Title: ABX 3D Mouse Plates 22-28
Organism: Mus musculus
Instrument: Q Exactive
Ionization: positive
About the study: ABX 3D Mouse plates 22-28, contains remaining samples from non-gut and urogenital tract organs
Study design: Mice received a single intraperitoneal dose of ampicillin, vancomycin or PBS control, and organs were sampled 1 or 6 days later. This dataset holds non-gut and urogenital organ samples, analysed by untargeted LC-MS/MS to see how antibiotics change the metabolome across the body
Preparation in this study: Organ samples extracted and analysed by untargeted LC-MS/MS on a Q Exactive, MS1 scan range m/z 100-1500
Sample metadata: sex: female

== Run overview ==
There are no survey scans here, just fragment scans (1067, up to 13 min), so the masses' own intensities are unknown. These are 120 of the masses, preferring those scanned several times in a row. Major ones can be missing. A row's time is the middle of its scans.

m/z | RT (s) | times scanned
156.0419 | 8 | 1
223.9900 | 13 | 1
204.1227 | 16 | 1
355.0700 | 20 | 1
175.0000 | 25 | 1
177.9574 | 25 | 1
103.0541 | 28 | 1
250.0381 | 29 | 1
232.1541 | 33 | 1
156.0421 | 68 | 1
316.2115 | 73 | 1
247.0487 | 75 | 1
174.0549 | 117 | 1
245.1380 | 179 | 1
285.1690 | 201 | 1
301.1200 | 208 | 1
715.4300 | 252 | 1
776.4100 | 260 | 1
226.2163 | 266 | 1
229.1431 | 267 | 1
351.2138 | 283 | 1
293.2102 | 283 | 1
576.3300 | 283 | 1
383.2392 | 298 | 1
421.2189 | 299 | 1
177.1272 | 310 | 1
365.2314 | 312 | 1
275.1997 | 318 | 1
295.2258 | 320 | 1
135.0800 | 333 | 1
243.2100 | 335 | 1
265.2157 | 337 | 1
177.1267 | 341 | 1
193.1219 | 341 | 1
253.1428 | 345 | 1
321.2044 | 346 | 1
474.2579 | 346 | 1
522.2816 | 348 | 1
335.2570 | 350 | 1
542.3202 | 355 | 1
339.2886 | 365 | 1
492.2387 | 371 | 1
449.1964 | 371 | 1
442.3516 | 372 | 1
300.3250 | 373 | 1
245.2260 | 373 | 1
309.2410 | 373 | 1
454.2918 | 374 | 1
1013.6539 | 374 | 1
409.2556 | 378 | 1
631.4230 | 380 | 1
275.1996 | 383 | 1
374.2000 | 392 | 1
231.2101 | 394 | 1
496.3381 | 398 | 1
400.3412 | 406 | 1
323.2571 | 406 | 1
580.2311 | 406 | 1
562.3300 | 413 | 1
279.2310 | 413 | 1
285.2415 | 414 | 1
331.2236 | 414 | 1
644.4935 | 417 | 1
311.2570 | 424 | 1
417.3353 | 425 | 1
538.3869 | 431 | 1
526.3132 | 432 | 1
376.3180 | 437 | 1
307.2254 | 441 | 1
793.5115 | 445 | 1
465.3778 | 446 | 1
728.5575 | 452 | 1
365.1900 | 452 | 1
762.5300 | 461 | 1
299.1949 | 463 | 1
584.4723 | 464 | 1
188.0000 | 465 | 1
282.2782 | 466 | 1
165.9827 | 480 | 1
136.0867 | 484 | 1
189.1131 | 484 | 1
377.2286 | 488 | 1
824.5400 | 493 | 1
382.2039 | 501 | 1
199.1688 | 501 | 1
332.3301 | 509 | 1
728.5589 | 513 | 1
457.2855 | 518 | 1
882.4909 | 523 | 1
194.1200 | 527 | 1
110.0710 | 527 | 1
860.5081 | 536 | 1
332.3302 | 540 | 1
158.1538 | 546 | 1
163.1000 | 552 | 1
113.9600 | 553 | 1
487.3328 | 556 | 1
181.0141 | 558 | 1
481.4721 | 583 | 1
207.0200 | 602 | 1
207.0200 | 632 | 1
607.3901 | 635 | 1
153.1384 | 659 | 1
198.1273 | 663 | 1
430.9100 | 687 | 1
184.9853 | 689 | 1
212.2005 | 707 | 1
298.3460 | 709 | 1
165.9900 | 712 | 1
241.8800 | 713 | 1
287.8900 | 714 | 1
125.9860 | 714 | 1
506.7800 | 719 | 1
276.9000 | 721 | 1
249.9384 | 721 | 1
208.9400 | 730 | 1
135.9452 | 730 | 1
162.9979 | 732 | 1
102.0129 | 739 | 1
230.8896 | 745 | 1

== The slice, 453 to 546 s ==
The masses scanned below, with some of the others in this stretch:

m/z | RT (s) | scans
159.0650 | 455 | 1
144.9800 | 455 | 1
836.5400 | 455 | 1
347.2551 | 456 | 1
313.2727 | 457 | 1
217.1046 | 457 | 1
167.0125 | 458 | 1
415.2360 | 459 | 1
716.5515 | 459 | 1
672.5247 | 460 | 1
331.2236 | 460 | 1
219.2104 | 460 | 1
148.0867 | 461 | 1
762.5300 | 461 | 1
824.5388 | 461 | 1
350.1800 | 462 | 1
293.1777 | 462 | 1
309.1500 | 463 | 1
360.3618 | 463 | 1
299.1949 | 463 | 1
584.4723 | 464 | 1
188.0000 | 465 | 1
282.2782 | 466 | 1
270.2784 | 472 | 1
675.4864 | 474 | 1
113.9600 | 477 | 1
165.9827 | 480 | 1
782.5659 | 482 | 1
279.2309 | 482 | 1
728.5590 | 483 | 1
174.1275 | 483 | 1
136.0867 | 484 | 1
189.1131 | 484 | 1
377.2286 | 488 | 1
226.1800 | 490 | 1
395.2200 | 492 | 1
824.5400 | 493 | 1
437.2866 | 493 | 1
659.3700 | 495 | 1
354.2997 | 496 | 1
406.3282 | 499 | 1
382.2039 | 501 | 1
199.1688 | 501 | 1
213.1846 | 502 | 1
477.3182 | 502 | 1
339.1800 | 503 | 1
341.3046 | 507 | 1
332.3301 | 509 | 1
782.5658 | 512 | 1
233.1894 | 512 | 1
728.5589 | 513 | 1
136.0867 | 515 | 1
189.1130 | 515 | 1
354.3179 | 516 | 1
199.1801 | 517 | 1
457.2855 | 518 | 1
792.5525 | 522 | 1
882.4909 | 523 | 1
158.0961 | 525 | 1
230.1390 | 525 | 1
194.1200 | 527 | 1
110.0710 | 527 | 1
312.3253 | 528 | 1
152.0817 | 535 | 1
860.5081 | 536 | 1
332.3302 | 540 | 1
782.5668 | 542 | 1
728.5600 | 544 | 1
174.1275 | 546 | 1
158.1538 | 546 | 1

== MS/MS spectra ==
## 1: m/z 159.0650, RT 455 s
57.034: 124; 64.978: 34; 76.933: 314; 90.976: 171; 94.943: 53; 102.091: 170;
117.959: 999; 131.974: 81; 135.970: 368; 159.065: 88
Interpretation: Likely inorganic or metal-containing ion. This scan alone may not settle the call. Confidence 0.78.

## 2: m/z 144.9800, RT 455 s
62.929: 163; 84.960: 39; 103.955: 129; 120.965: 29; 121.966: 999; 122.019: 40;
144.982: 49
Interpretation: Likely inorganic or metal-containing ion. Confidence 0.80.

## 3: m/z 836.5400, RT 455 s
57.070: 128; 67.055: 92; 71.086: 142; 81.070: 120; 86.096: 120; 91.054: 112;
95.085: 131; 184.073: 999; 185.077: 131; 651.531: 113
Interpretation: Best ion formula, uncertain: C46H79NO10P+. Confidence 0.69. Class: Glycerophospholipids.
Peak assignments: 57.070 = C4H9+; 67.055 = C5H7+; 71.086 = C5H11+; 81.070 = C6H9+; 86.096 = C5H12N+; 91.054 = C7H7+; 95.085 = C7H11+; 184.073 = C5H15NO4P+

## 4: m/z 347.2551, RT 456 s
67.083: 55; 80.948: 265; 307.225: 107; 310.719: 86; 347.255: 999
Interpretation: Best ion formula, uncertain: C20H36NaO3+. Another ion of the same compound would help confirm this.

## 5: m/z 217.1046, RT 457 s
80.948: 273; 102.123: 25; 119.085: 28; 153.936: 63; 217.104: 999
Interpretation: Likely inorganic or metal-containing ion. This scan alone may not settle the call. Confidence 0.78.

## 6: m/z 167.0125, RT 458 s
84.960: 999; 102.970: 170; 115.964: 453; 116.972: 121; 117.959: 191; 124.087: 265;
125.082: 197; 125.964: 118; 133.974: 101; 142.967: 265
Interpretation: Likely inorganic or metal-containing ion. Confidence 0.80.

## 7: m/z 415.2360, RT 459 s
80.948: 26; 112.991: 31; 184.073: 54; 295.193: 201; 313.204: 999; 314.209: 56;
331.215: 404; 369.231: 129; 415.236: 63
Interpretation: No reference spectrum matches. Tentative formulas, best first: C19H35N4O4S+, score 0.37. Losses from the precursor: CH2O2 to 369.231.

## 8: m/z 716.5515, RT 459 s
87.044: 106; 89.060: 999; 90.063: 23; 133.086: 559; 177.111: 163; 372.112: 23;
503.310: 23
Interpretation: C36H78NO12+; most likely C36H74O12 as [M+NH4]+. No structure assigned. Confidence 0.76.
Peak assignments: 87.044 = C4H7O2+; 89.060 = C4H9O2+; 133.086 = C6H13O3+; 177.111 = C8H17O4+
Ranked candidates for C36H74O12 [M+NH4]+: CCCCCCCCCCCCCCOCCOCCOCCOCCOCCOCCOCCOCCOCCOCCOCCO 46%; not listed 54%

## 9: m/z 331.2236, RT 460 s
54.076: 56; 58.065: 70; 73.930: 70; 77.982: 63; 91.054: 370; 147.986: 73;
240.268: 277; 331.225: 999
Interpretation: Best ion formula, uncertain: C19H32NaO3+. Another ion of the same compound would help confirm this.

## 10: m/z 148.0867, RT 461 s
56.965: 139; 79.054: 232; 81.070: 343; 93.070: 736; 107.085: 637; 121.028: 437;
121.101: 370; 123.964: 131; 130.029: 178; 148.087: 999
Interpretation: C8H10N3+; most likely C8H9N3 as [M+H]+. No structure assigned.

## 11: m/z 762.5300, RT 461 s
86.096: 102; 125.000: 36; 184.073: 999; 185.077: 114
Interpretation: C40H77NO10P+; most likely C40H76NO10P as [M+H]+. No structure assigned. Confidence 0.99. Class: Glycerophospholipids.
Peak assignments: 86.096 = C5H12N+; 184.073 = C5H15NO4P+

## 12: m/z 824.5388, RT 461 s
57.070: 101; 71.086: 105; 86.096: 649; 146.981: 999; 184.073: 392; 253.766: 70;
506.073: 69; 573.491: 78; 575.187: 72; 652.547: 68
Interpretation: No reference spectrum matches. No confident formula. Low-mass fragments fit 86.096 C5H12N+, 71.086 C5H11+, 57.070 C4H9+.

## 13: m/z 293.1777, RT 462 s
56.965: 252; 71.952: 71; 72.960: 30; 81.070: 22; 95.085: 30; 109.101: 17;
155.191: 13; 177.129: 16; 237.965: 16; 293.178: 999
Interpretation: Likely inorganic or metal-containing ion. Confidence 0.80.

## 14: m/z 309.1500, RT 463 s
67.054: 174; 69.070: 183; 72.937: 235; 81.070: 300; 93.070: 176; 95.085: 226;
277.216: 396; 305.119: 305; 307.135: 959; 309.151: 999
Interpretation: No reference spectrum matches. No confident formula. Low-mass fragments fit 95.085 C7H11+, 93.070 C7H9+, 81.070 C6H9+, 69.070 C5H9+, 67.054 C5H7+.

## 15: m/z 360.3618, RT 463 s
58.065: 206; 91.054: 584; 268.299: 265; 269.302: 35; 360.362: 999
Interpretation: The ion is C25H46N+. Confidence 1.00. Class: Benzene and substituted derivatives.
Peak assignments: 58.065 = C3H8N+; 91.054 = C7H7+; 268.299 = C18H38N+; 360.362 = C25H46N+ (precursor)

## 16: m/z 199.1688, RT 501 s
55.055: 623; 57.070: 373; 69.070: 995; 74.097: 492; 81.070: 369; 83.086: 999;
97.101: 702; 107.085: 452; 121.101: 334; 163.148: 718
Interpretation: The ion is C12H23O2+. Confidence 1.00.
Peak assignments: 55.055 = C4H7+; 57.070 = C4H9+; 69.070 = C5H9+; 81.070 = C6H9+; 83.086 = C6H11+; 97.101 = C7H13+; 107.085 = C8H11+; 121.101 = C9H13+; 163.148 = C12H19+

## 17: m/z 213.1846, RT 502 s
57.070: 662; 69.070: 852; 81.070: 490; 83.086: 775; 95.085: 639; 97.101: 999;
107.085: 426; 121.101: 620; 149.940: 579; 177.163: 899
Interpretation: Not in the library, but it fragments like FA 14:1 offset by -14.0157 = -CH2. That gives C13H24O2 ([M+H]+). Most simply one CH2 fewer (demethylated form or lower homolog), position undetermined. Treat the relationship as a lead only.
Peak assignments: 57.070 = C4H9+; 69.070 = C5H9+; 81.070 = C6H9+; 83.086 = C6H11+; 95.085 = C7H11+; 97.101 = C7H13+; 107.085 = C8H11+; 177.163 = C13H21+

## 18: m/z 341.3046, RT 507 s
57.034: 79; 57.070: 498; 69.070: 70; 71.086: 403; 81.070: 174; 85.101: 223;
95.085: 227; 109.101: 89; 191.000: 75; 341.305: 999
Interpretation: The ion is C21H41O3+. Confidence 1.00. Class: Glycerolipids.
Peak assignments: 57.034 = C3H5O+; 57.070 = C4H9+; 69.070 = C5H9+; 71.086 = C5H11+; 81.070 = C6H9+; 85.101 = C6H13+; 95.085 = C7H11+; 109.101 = C8H13+; 341.305 = C21H41O3+ (precursor)

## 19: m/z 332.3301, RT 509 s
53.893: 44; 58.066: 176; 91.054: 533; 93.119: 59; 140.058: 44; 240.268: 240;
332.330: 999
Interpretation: [M]+ of C23H42N: Benzyl-dimethyl-tetradecylammonium, CCCCCCCCCCCCCC[N+](C)(C)Cc1ccccc1, or an isomer much like it. Confidence 0.95. Class: Benzene and substituted derivatives.
Peak assignments: 58.066 = C3H8N+; 91.054 = C7H7+; 240.268 = C16H34N+; 332.330 = C23H42N+ (precursor)

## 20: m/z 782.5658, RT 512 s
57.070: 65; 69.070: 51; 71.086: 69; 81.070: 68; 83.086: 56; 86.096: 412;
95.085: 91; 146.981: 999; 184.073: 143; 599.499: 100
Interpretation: [M+Na]+ of PC 34:1, C42H82NO8P. Confidence 0.93.
Peak assignments: 57.070 = C4H9+; 69.070 = C5H9+; 71.086 = C5H11+; 81.070 = C6H9+; 83.086 = C6H11+; 86.096 = C5H12N+; 95.085 = C7H11+; 146.981 = C2H5NaO4P+; 599.499 = C37H68NaO4+

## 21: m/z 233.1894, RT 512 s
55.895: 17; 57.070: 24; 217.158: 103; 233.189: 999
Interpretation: The ion is C16H25O+. Confidence 0.94.
Peak assignments: 57.070 = C4H9+; 217.158 = C15H21O+; 233.189 = C16H25O+ (precursor)

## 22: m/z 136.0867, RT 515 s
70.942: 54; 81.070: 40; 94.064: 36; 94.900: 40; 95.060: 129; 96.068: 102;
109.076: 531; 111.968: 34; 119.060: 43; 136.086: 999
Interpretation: The ion is C7H10N3+. Confidence 1.00.
Peak assignments: 81.070 = C6H9+; 94.064 = C6H8N+; 95.060 = C5H7N2+; 109.076 = C6H9N2+; 119.060 = C7H7N2+; 136.086 = C7H10N3+ (precursor)

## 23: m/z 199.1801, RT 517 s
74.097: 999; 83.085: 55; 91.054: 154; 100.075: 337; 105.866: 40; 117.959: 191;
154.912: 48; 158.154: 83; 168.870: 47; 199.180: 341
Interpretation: C11H23N2O+; most likely C11H22N2O as [M+H]+. No structure assigned. Confidence 0.93. Class: Organic carbonic acids and derivatives.
Peak assignments: 74.097 = C4H12N+; 83.085 = C6H11+; 91.054 = C7H7+; 100.075 = C5H10NO+; 158.154 = C9H20NO+; 199.180 = C11H23N2O+ (precursor)
Ranked candidates for C11H22N2O [M+H]+: 3-cyclohexyl-1,1-diethylurea, CCN(CC)C(=O)NC1CCCCC1 38%; not listed 62%

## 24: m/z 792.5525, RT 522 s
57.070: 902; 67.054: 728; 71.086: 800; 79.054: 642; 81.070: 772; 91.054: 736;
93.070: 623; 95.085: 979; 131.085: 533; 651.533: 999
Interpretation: The ion is C45H79NO8P+. Confidence 0.99. Class: Glycerophospholipids.
Peak assignments: 57.070 = C4H9+; 67.054 = C5H7+; 71.086 = C5H11+; 79.054 = C6H7+; 81.070 = C6H9+; 91.054 = C7H7+; 93.070 = C7H9+; 95.085 = C7H11+; 131.085 = C10H11+; 651.533 = C43H71O4+

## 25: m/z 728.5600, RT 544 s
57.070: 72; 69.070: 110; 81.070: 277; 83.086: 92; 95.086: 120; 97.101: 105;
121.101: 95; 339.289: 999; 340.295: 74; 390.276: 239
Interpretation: C41H78NO7P, [M+H]+: PE O-36:3 or an isomer (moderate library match).
Peak assignments: 81.070 = C6H9+; 83.086 = C6H11+; 95.086 = C7H11+; 97.101 = C7H13+; 121.101 = C9H13+; 339.289 = C21H39O3+; 390.276 = C20H41NO4P+

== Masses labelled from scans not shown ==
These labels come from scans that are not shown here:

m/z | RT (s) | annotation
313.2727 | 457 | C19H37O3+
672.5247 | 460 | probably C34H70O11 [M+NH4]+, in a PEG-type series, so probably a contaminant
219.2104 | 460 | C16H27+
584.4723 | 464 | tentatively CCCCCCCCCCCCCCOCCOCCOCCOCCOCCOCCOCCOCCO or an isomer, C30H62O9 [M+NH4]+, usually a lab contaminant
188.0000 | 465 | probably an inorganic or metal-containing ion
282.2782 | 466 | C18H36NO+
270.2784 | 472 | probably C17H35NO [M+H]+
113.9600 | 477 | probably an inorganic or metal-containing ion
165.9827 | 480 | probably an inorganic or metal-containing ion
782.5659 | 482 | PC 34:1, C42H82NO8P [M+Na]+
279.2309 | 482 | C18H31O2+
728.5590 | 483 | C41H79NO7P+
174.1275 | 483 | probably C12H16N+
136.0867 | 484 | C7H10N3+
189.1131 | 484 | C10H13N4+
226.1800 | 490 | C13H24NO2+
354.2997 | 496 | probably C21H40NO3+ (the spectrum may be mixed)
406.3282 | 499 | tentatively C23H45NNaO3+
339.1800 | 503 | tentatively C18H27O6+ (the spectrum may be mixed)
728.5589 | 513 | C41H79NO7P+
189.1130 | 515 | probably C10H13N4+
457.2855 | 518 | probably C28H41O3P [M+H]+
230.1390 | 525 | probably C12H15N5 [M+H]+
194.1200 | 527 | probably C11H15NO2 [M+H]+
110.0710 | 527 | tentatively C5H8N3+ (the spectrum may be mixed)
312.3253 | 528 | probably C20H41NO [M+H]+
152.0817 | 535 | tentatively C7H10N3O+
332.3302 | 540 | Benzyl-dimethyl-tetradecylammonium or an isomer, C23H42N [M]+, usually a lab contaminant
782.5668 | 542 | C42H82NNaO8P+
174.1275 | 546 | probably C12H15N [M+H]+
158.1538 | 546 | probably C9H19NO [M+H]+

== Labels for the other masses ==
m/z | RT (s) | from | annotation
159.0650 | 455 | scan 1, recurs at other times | probably an inorganic or metal-containing ion (perhaps background, or a peak's tail)
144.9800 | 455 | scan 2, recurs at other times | probably an inorganic or metal-containing ion (perhaps background, or a peak's tail)
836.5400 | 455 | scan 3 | tentatively C46H79NO10P+
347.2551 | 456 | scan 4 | tentatively C20H36NaO3+
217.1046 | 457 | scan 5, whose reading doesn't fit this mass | unassigned
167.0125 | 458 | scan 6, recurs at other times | probably an inorganic or metal-containing ion (perhaps background, or a peak's tail)
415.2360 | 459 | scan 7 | unassigned
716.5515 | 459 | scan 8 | probably C36H74O12 [M+NH4]+, in a PEG-type series, so probably a contaminant
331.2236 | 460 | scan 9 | tentatively C19H32NaO3+
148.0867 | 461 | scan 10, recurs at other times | probably C8H9N3 [M+H]+ (perhaps background, or a peak's tail)
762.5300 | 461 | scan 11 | probably C40H76NO10P [M+H]+
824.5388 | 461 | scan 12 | unassigned
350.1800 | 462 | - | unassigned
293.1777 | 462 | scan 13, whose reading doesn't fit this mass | unassigned
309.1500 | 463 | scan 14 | unassigned
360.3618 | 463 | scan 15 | C25H46N+
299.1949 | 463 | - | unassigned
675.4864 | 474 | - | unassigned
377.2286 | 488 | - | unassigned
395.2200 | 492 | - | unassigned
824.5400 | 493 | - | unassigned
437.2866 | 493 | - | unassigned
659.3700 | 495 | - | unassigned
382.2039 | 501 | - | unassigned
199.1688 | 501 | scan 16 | C12H23O2+
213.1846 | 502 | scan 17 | probably C13H24O2 [M+H]+
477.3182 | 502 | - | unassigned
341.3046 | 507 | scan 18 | C21H41O3+
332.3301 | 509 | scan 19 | Benzyl-dimethyl-tetradecylammonium or an isomer, C23H42N [M]+, usually a lab contaminant
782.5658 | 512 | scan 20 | PC 34:1, C42H82NO8P [M+Na]+
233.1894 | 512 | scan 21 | C16H25O+
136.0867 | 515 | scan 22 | C7H10N3+
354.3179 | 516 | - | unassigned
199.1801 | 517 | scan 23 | probably C11H22N2O [M+H]+
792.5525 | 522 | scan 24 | C45H79NO8P+
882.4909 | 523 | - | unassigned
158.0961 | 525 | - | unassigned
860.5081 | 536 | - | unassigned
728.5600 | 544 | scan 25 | tentatively PE O-36:3 or an isomer, C41H78NO7P [M+H]+